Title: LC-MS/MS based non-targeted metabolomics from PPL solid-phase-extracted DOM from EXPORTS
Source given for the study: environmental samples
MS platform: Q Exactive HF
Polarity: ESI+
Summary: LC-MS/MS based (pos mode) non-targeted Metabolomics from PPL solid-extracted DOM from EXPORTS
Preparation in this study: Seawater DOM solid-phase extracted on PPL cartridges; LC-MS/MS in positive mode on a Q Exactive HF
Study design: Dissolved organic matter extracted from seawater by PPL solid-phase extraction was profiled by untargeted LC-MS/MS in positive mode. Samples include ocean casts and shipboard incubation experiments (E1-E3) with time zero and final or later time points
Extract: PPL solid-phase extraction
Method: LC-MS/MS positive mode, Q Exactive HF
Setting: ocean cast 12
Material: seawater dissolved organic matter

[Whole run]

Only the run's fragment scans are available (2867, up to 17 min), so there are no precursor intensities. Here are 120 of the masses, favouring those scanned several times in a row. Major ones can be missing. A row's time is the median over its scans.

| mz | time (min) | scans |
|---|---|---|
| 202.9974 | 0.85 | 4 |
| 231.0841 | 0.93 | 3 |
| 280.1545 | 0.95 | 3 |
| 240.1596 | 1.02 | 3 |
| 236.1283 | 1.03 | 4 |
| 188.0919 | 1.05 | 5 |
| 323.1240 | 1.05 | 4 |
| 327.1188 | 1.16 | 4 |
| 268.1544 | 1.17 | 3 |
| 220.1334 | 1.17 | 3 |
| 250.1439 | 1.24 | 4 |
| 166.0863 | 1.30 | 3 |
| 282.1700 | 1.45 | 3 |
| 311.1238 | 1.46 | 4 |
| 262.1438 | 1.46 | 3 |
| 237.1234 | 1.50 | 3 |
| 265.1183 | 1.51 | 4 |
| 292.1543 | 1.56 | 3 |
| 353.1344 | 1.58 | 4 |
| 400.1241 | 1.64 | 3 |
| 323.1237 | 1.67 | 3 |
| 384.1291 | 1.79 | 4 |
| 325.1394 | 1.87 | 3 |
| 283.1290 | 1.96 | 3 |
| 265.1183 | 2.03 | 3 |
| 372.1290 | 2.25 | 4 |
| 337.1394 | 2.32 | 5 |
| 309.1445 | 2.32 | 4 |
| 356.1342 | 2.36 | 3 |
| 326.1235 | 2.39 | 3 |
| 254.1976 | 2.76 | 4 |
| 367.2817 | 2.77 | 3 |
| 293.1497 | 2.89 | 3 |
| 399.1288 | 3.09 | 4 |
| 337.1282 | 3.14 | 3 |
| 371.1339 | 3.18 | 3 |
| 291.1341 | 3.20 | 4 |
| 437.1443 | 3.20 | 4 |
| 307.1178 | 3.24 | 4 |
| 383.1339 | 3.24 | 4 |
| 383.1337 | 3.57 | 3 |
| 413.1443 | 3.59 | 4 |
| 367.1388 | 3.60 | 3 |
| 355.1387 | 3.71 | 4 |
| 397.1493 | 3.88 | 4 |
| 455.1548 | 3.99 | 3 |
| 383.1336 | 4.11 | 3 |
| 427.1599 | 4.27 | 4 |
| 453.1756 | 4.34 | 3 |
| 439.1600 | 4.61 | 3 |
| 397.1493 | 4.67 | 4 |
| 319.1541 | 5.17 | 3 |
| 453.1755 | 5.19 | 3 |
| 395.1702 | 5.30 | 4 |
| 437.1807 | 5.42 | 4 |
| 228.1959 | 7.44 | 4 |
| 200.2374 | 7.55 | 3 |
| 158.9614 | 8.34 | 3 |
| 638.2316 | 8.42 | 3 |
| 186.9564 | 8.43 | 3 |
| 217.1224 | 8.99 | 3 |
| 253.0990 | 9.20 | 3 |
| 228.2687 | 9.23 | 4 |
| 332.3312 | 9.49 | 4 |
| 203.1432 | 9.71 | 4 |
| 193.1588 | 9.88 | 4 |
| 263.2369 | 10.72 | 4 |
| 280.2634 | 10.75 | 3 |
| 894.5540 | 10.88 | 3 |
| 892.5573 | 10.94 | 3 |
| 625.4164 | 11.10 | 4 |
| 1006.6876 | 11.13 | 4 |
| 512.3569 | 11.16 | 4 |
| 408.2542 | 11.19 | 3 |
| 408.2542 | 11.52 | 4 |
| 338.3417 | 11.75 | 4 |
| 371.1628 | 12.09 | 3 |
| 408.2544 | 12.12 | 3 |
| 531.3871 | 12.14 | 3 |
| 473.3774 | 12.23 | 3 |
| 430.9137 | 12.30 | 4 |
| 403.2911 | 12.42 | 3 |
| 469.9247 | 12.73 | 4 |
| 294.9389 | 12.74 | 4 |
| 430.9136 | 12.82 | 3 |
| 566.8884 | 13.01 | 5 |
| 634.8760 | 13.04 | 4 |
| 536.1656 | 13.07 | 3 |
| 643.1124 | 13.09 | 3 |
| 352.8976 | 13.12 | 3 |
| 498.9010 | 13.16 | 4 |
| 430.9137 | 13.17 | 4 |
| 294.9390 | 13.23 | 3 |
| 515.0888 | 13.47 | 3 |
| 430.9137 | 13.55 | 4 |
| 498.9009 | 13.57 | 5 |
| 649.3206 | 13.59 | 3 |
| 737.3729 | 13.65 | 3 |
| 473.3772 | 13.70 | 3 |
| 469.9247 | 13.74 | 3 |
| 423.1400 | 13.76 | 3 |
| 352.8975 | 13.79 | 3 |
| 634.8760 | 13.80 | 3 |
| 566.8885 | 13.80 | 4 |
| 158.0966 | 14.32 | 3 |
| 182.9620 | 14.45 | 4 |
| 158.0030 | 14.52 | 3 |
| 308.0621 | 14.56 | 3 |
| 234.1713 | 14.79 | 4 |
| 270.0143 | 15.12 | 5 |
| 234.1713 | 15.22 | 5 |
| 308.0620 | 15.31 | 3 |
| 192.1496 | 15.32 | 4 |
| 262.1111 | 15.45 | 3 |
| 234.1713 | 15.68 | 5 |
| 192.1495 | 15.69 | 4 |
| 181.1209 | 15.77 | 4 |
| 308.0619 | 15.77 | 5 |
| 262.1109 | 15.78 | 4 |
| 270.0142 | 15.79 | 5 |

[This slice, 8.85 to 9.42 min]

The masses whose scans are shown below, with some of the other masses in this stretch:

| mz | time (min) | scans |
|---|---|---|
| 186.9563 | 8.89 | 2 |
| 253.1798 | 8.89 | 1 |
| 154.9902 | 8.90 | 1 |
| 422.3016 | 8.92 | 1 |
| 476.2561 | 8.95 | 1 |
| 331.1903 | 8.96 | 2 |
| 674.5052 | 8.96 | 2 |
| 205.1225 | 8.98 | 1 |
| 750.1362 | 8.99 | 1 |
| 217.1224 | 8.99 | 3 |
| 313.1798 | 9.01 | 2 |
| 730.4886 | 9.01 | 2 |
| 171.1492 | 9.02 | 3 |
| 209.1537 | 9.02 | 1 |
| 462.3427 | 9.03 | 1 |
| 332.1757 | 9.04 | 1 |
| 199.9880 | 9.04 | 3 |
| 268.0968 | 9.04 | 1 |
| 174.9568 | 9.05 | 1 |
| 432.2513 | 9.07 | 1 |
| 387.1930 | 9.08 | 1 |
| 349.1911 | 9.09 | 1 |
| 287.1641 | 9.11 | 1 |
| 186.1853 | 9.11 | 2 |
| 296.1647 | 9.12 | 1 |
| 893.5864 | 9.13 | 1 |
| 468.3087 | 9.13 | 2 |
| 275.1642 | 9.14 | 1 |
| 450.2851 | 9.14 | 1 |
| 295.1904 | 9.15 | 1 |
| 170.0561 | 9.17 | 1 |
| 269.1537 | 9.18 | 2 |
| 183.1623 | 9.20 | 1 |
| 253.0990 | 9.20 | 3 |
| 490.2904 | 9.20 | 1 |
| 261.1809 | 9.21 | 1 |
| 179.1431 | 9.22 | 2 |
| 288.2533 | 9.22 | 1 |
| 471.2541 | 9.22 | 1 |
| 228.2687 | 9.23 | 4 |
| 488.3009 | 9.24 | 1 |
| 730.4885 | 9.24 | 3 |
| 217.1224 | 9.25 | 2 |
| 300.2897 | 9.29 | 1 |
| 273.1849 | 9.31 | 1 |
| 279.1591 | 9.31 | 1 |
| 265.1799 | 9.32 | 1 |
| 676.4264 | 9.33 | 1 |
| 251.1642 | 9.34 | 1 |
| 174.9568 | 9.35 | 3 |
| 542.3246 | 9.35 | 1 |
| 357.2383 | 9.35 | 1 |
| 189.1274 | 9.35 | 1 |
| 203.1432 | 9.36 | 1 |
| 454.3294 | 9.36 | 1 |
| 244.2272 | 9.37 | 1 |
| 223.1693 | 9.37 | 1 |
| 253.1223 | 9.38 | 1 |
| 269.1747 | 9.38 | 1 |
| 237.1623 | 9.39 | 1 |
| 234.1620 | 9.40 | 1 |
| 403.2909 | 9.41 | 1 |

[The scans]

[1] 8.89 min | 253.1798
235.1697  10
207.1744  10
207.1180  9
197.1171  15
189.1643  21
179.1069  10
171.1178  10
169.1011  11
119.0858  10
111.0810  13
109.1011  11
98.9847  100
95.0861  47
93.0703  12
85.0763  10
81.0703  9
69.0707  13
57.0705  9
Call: Likely formula C15H24O3 ([M+H]+, ion C15H25O3+). Estimated probability 0.88.
Fragment ions:
  235.1697 C15H23O2+ loss of H2O
  207.1744 C14H23O+ loss of CH2O2
  197.1171 C11H17O3+ loss of C4H8
  189.1643 C14H21+ loss of CH2O2 + H2O
  179.1069 C11H15O2+ loss of C4H10O
  171.1178 C13H15+
  169.1011 C13H13+
  119.0858 C9H11+
  111.0810 C7H11O+
  109.1011 C8H13+
  95.0861 C7H11+
  93.0703 C7H9+
  81.0703 C6H9+
  69.0707 C5H9+
  57.0705 C4H9+

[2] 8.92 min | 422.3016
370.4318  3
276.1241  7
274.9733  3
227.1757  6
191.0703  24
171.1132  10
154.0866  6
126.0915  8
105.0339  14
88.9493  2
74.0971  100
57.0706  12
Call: Tentative formulas, best first: C23H40N3O4+, score 0.78. Top candidate: [M+H]+ of C23H39N3O4. Assuming C23H40N3O4+: assigned ions: 227.1757 C12H23N2O2+, 191.0703 C11H11O3+, 171.1132 C8H15N2O2+, 154.0866 C8H12NO2+, 126.0915 C7H12NO+, 105.0339 C7H5O+, 74.0971 C4H12N+, 57.0706 C4H9+. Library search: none.

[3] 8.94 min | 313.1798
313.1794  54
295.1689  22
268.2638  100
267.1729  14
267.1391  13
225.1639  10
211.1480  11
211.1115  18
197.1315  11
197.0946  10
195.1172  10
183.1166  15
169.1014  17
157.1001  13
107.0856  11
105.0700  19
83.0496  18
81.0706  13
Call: Composition C20H25O3+; not identified further.

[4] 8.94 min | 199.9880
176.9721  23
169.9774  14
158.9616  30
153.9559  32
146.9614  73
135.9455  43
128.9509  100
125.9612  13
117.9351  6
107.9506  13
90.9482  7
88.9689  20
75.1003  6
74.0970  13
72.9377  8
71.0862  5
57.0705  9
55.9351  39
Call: Reads as inorganic or metal-containing ion. Estimated probability 0.80.

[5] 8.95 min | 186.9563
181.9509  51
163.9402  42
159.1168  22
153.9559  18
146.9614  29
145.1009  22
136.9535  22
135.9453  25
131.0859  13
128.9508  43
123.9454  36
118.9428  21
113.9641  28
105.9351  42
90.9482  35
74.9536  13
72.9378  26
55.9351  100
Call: Reads as inorganic or metal-containing ion. Estimated probability 0.80.

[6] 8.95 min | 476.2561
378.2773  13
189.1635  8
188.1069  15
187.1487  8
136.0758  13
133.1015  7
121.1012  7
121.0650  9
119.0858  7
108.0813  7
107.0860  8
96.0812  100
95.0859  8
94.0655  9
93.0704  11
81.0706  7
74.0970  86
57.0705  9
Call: Low-mass fragments fit 136.0758 C8H10NO+, 133.1015 C10H13+, 121.1012 C9H13+, 121.0650 C8H9O+, 119.0858 C9H11+, 108.0813 C7H10N+, 107.0860 C8H11+, 96.0812 C6H10N+, 95.0859 C7H11+, 94.0655 C6H8N+, 93.0704 C7H9+, 81.0706 C6H9+, 74.0970 C4H12N+, 57.0705 C4H9+. Tentative formulas, best first: C26H39NO5P+, score 0.33. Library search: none.

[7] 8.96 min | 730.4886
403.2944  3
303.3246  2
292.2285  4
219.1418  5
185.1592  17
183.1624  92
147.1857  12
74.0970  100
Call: Low-mass fragments fit 74.0970 C4H12N+. Tentative formulas, best first: C42H68NO9+, score 0.51. Top candidate: [M+H]+ of C42H67NO9. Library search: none.

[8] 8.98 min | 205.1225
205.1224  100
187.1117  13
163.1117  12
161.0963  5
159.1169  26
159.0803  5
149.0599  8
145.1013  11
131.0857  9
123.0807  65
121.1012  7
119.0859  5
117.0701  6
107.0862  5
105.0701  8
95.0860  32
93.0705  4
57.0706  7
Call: Composition C13H17O2+; not identified further. This scan alone may not settle the call. Estimated probability 0.98.
Fragment ions:
  205.1224 C13H17O2+ precursor
  187.1117 C13H15O+ loss of H2O
  163.1117 C11H15O+ loss of C2H2O
  161.0963 C11H13O+ loss of C2H4O
  159.1169 C12H15+ loss of CH2O2
  159.0803 C11H11O+ loss of C2H6O
  149.0599 C9H9O2+ loss of C4H8
  145.1013 C11H13+ loss of C2H4O2
  131.0857 C10H11+ loss of C3H6O2
  123.0807 C8H11O+ loss of C5H6O
  121.1012 C9H13+ loss of C4H4O2
  119.0859 C9H11+ loss of C4H6O2
  117.0701 C9H9+ loss of C4H8O2
  107.0862 C8H11+ loss of C5H6O2
  105.0701 C8H9+
  95.0860 C7H11+
  93.0705 C7H9+
  57.0706 C4H9+

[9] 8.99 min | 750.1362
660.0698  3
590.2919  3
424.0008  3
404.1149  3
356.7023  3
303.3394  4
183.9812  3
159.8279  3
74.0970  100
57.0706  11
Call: Low-mass fragments fit 74.0970 C4H12N+. Tentative formulas, best first: C28H32NO23+, score 0.40. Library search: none.

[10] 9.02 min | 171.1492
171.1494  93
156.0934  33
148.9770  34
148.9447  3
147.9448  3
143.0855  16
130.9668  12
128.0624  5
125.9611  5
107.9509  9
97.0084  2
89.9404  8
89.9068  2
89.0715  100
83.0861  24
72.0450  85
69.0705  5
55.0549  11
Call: [M+H]+ of C9H18N2O; best candidate, uncertain: 3-Cyclohexyl-1,1-dimethylurea, CN(C)C(=O)NC1CCCCC1. Estimated probability 0.55.
Fragment ions:
  171.1494 C9H19N2O+ precursor
  89.0715 C3H9N2O+ loss of C6H10
  83.0861 C6H11+ loss of C3H8N2O
  72.0450 C3H6NO+ loss of C6H13N
  69.0705 C5H9+
  55.0549 C4H7+
Possible structures for C9H18N2O [M+H]+ (probability):
  3-Cyclohexyl-1,1-dimethylurea, CN(C)C(=O)NC1CCCCC1 0.55
  none of these 0.45

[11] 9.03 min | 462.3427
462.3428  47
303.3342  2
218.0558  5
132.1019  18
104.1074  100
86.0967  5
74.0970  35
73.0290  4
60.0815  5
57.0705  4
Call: Tentatively LDGCC 14:0, CCCCCCCCCCCCCC(=O)OCC(O)COC(OCC[N+](C)(C)C)C(=O)[O-] or a related isomer (C24H47NO7, [M+H]+). Estimated probability 0.50.
Fragment ions:
  462.3428 C24H48NO7+ precursor
  132.1019 C6H14NO2+
  104.1074 C5H14NO+
  86.0967 C5H12N+
  74.0970 C4H12N+
  73.0290 C3H5O2+
  60.0815 C3H10N+
  57.0705 C4H9+
Possible structures for C24H47NO7 [M+H]+ (probability):
  LDGCC 14:0, CCCCCCCCCCCCCC(=O)OCC(O)COC(OCC[N+](C)(C)C)C(=O)[O-] 0.25
  none of these 0.75

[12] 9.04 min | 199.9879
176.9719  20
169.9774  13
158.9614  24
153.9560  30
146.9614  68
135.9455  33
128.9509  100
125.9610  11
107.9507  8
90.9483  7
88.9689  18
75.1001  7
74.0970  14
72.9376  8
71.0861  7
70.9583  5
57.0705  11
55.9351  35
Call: Reads as inorganic or metal-containing ion. Estimated probability 0.80.

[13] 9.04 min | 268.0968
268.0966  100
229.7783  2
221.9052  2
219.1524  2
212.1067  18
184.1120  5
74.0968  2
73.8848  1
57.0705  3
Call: Ion formula probably C16H14NO3+. Estimated probability 0.83. Class: Coumarins and derivatives.
Fragment ions:
  268.0966 C16H14NO3+ precursor
  212.1067 C14H14NO+ loss of C2O2
  184.1120 C13H14N+ loss of C3O3

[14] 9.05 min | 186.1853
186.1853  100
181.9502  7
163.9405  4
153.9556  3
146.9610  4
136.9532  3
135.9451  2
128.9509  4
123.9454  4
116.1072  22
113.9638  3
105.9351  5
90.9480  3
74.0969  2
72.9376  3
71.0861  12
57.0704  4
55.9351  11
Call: Likely formula C11H23NO ([M+H]+, ion C11H24NO+).

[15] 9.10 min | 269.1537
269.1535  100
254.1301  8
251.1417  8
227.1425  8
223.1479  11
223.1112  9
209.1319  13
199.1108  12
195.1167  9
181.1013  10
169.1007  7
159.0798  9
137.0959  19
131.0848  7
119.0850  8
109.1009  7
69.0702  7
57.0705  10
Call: Ion formula probably C18H21O2+. Estimated probability 0.84.
Fragment ions:
  269.1535 C18H21O2+ precursor
  254.1301 C17H18O2+•
  223.1479 C17H19+ loss of CH2O2
  195.1167 C15H15+ loss of C3H6O2
  181.1013 C14H13+ loss of C4H8O2
  137.0959 C9H13O+
  119.0850 C9H11+
  109.1009 C8H13+
  69.0702 C5H9+
  57.0705 C4H9+
Possible structures for C18H20O2 [M+H]+ (probability):
  Trendione, CC12C=CC3=C4CCC(=O)C=C4CCC3C1CCC2=O 0.38
  none of these 0.62

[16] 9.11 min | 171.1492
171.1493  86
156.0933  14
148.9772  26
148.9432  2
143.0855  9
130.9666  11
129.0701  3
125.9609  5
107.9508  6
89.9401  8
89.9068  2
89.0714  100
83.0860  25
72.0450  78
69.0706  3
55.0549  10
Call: [M+H]+ of C9H18N2O; best candidate, uncertain: 3-Cyclohexyl-1,1-dimethylurea, CN(C)C(=O)NC1CCCCC1. Estimated probability 0.55.
Fragment ions:
  171.1493 C9H19N2O+ precursor
  89.0714 C3H9N2O+ loss of C6H10
  83.0860 C6H11+ loss of C3H8N2O
  72.0450 C3H6NO+ loss of C6H13N
  55.0549 C4H7+
Possible structures for C9H18N2O [M+H]+ (probability):
  3-Cyclohexyl-1,1-dimethylurea, CN(C)C(=O)NC1CCCCC1 0.55
  none of these 0.45

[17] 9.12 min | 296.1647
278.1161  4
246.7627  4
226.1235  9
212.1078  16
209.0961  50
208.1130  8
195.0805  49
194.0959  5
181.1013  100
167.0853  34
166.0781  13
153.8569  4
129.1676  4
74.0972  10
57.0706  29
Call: Likely formula C19H21NO2 ([M+H]+, ion C19H22NO2+). Estimated probability 0.72.
Fragment ions:
  226.1235 C15H16NO+ loss of C4H6O
  212.1078 C14H14NO+ loss of C5H8O
  209.0961 C15H13O+ loss of C4H9NO
  208.1130 C15H14N+ loss of C4H8O2
  195.0805 C14H11O+
  181.1013 C14H13+
  167.0853 C13H11+
  166.0781 C13H10+•
  74.0972 C4H12N+
  57.0706 C4H9+

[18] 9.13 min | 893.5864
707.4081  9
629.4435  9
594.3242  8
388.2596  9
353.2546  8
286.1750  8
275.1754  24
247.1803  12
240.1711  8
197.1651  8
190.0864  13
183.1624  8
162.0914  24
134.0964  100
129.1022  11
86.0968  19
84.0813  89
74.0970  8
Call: Low-mass fragments fit 162.0914 C10H12NO+, 134.0964 C9H12N+, 129.1022 C6H13N2O+, 86.0968 C5H12N+, 84.0813 C5H10N+, 74.0970 C4H12N+. Often a marker: 86.0968 (leucine or isoleucine immonium), 84.0813 (lysine or pipecolate immonium); isomers are possible. No formula scored well. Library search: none.

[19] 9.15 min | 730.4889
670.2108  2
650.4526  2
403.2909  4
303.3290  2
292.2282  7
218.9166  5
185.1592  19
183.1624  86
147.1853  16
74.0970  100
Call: Low-mass fragments fit 74.0970 C4H12N+. Tentative formulas, best first: C42H68NO9+, score 0.44. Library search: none.

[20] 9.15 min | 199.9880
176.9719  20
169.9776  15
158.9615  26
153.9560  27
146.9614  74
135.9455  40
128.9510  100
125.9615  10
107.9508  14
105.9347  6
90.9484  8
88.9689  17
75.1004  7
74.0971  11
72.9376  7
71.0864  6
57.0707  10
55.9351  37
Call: Reads as inorganic or metal-containing ion. Estimated probability 0.80.

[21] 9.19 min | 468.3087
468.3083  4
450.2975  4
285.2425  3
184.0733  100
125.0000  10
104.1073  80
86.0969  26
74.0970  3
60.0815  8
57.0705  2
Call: lysophosphatidylcholine; LPC 14:0; C22H46NO7P; [M+H]+. The spectrum gives chain length, not branching or attachment site.
Fragment ions:
  468.3083 C22H47NO7P+ precursor
  184.0733 C5H15NO4P+
  125.0000 C2H6O4P+
  104.1073 C5H14NO+
  86.0969 C5H12N+
  60.0815 C3H10N+

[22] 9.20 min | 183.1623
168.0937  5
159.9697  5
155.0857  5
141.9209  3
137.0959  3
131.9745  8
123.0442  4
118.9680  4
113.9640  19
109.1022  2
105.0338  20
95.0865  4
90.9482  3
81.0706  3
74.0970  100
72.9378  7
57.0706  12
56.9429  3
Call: Low-mass fragments fit 74.0970 C4H12N+. No formula scored well. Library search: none.

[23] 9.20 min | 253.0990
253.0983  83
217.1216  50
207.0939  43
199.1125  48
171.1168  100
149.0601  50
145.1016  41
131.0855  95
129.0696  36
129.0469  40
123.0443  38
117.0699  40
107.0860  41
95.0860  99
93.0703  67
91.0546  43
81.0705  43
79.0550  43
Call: Likely formula C14H17ClO2 ([M+H]+, ion C14H18ClO2+). Estimated probability 0.81.
Fragment ions:
  253.0983 C14H18ClO2+ precursor
  207.0939 C13H16Cl+ loss of CH2O2
  199.1125 C14H15O+
  171.1168 C13H15+ loss of CH3ClO2
  149.0601 C9H9O2+
  145.1016 C11H13+
  131.0855 C10H11+
  129.0696 C10H9+
  129.0469 C7H10Cl+
  123.0443 C7H7O2+
  117.0699 C9H9+
  107.0860 C8H11+
  95.0860 C7H11+
  93.0703 C7H9+
  91.0546 C7H7+
  81.0705 C6H9+
  79.0550 C6H7+

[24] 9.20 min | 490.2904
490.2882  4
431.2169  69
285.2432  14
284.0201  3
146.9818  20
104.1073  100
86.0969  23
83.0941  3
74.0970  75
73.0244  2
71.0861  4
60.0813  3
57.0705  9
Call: Appears at about the same time as scan 21, and together they fit one molecule, C22H46NO7P, as [M+H]+ there and [M+Na]+ here. Lipid LPC 14:0 (C22H46NO7P, [M+Na]+); chains and positions are not fixed. Estimated probability 0.96.
Fragment ions:
  490.2882 C22H46NNaO7P+ precursor
  285.2432 C17H33O3+
  146.9818 C2H5NaO4P+
  104.1073 C5H14NO+
  86.0969 C5H12N+
  74.0970 C4H12N+
  71.0861 C5H11+
  57.0705 C4H9+

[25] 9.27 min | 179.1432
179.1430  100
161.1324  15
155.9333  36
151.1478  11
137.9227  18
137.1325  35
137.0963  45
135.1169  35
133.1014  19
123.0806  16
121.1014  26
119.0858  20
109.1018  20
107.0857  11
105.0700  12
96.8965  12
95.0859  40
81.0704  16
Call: Likely formula C12H18O ([M+H]+, ion C12H19O+). Estimated probability 0.74.
Fragment ions:
  179.1430 C12H19O+ precursor
  161.1324 C12H17+ loss of H2O
  151.1478 C11H19+ loss of CO
  137.1325 C10H17+ loss of C2H2O
  137.0963 C9H13O+ loss of C3H6
  135.1169 C10H15+ loss of C2H4O
  133.1014 C10H13+ loss of C2H6O
  123.0806 C8H11O+ loss of C4H8
  121.1014 C9H13+ loss of C3H6O
  119.0858 C9H11+ loss of C3H8O
  109.1018 C8H13+ loss of C4H6O
  107.0857 C8H11+ loss of C4H8O
  105.0700 C8H9+ loss of C4H10O
  95.0859 C7H11+ loss of C5H8O
  81.0704 C6H9+ loss of C6H10O

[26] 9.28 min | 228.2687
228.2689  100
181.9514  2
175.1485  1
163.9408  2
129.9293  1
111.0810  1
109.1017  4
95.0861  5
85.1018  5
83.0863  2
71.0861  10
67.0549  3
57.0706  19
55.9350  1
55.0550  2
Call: Composition C15H34N+; not identified further. Estimated probability 1.00. Class: Organonitrogen compounds.
Fragment ions:
  228.2689 C15H34N+ precursor
  85.1018 C6H13+
  83.0863 C6H11+
  71.0861 C5H11+
  57.0706 C4H9+
  55.0550 C4H7+

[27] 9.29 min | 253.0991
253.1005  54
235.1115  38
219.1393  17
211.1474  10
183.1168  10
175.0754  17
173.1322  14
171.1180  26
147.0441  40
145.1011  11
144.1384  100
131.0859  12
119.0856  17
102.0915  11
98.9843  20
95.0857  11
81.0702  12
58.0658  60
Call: Composition C14H18ClO2+; not identified further. This scan alone may not settle the call.

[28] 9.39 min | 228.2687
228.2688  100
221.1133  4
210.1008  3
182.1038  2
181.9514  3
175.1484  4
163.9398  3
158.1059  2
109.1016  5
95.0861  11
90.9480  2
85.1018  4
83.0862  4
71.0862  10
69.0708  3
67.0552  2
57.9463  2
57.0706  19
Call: Composition C15H34N+; not identified further.

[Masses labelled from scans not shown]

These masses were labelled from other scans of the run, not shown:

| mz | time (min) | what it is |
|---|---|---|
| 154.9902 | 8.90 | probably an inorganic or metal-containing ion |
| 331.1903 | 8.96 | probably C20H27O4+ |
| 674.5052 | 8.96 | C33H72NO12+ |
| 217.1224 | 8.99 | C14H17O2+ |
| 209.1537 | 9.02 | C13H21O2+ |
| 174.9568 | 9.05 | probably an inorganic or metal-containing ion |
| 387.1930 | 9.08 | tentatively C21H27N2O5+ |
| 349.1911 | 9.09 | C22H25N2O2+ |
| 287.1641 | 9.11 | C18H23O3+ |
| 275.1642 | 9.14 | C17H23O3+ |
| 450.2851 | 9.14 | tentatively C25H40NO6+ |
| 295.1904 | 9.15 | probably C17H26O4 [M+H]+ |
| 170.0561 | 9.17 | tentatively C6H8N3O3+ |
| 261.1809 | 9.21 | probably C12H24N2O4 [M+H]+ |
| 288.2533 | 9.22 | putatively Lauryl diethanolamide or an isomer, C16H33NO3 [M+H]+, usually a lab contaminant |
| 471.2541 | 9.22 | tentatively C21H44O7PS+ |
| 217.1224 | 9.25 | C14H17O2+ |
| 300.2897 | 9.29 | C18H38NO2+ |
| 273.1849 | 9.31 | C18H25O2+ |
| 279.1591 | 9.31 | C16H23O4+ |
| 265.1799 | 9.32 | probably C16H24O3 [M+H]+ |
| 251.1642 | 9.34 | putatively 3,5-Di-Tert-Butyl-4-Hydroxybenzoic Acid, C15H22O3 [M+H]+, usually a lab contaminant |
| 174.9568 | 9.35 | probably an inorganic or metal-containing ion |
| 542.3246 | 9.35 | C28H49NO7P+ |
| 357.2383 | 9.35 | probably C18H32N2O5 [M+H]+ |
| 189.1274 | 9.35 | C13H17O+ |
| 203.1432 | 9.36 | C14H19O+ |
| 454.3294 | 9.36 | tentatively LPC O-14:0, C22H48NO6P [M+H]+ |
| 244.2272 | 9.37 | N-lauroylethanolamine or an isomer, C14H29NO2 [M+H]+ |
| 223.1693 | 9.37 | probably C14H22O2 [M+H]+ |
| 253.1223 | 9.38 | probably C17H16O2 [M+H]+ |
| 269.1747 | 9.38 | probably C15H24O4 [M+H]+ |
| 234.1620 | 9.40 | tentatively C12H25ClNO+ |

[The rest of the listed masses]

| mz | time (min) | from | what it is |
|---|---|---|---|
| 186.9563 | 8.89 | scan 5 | probably an inorganic or metal-containing ion |
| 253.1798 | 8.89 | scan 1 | probably C15H24O3 [M+H]+ |
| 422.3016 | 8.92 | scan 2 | unknown |
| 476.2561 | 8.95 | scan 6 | unknown |
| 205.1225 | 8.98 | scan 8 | probably C13H17O2+ |
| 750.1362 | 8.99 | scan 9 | unknown |
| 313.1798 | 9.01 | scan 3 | probably C20H25O3+ |
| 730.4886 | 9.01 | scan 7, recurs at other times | unknown (perhaps background, or a peak's tail) |
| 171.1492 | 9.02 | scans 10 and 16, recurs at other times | tentatively 3-Cyclohexyl-1,1-dimethylurea, C9H18N2O [M+H]+ (perhaps background, or a peak's tail) |
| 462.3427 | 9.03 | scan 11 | tentatively LDGCC 14:0 or an isomer, C24H47NO7 [M+H]+ |
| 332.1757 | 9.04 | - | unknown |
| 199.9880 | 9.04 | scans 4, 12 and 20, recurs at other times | probably an inorganic or metal-containing ion (perhaps background, or a peak's tail) |
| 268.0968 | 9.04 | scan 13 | tentatively C16H14NO3+ |
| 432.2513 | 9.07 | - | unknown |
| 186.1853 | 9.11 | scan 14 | probably C11H23NO [M+H]+ |
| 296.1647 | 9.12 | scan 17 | probably C19H21NO2 [M+H]+ |
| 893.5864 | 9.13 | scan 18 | unknown |
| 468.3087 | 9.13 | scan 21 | LPC 14:0, C22H46NO7P [M+H]+ |
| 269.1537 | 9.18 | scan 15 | tentatively C18H21O2+ |
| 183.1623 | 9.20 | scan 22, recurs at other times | unknown (perhaps background, or a peak's tail) |
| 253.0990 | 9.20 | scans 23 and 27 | probably C14H17ClO2 [M+H]+ |
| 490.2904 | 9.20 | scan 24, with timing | probably [M+Na]+ of the molecule that gives 468.3087 (LPC 14:0) |
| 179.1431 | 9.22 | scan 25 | probably C12H18O [M+H]+ |
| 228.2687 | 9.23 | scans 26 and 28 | C15H34N+ |
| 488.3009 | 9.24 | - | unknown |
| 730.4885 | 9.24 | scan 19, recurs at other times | unknown (perhaps background, or a peak's tail) |
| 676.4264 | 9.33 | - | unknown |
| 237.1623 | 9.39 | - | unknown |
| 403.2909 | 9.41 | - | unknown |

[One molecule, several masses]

- At 9.13 min, 2 masses probably come from one molecule, LPC 14:0 (C22H46NO7P): 468.3087 [M+H]+ and 490.2904 [M+Na]+.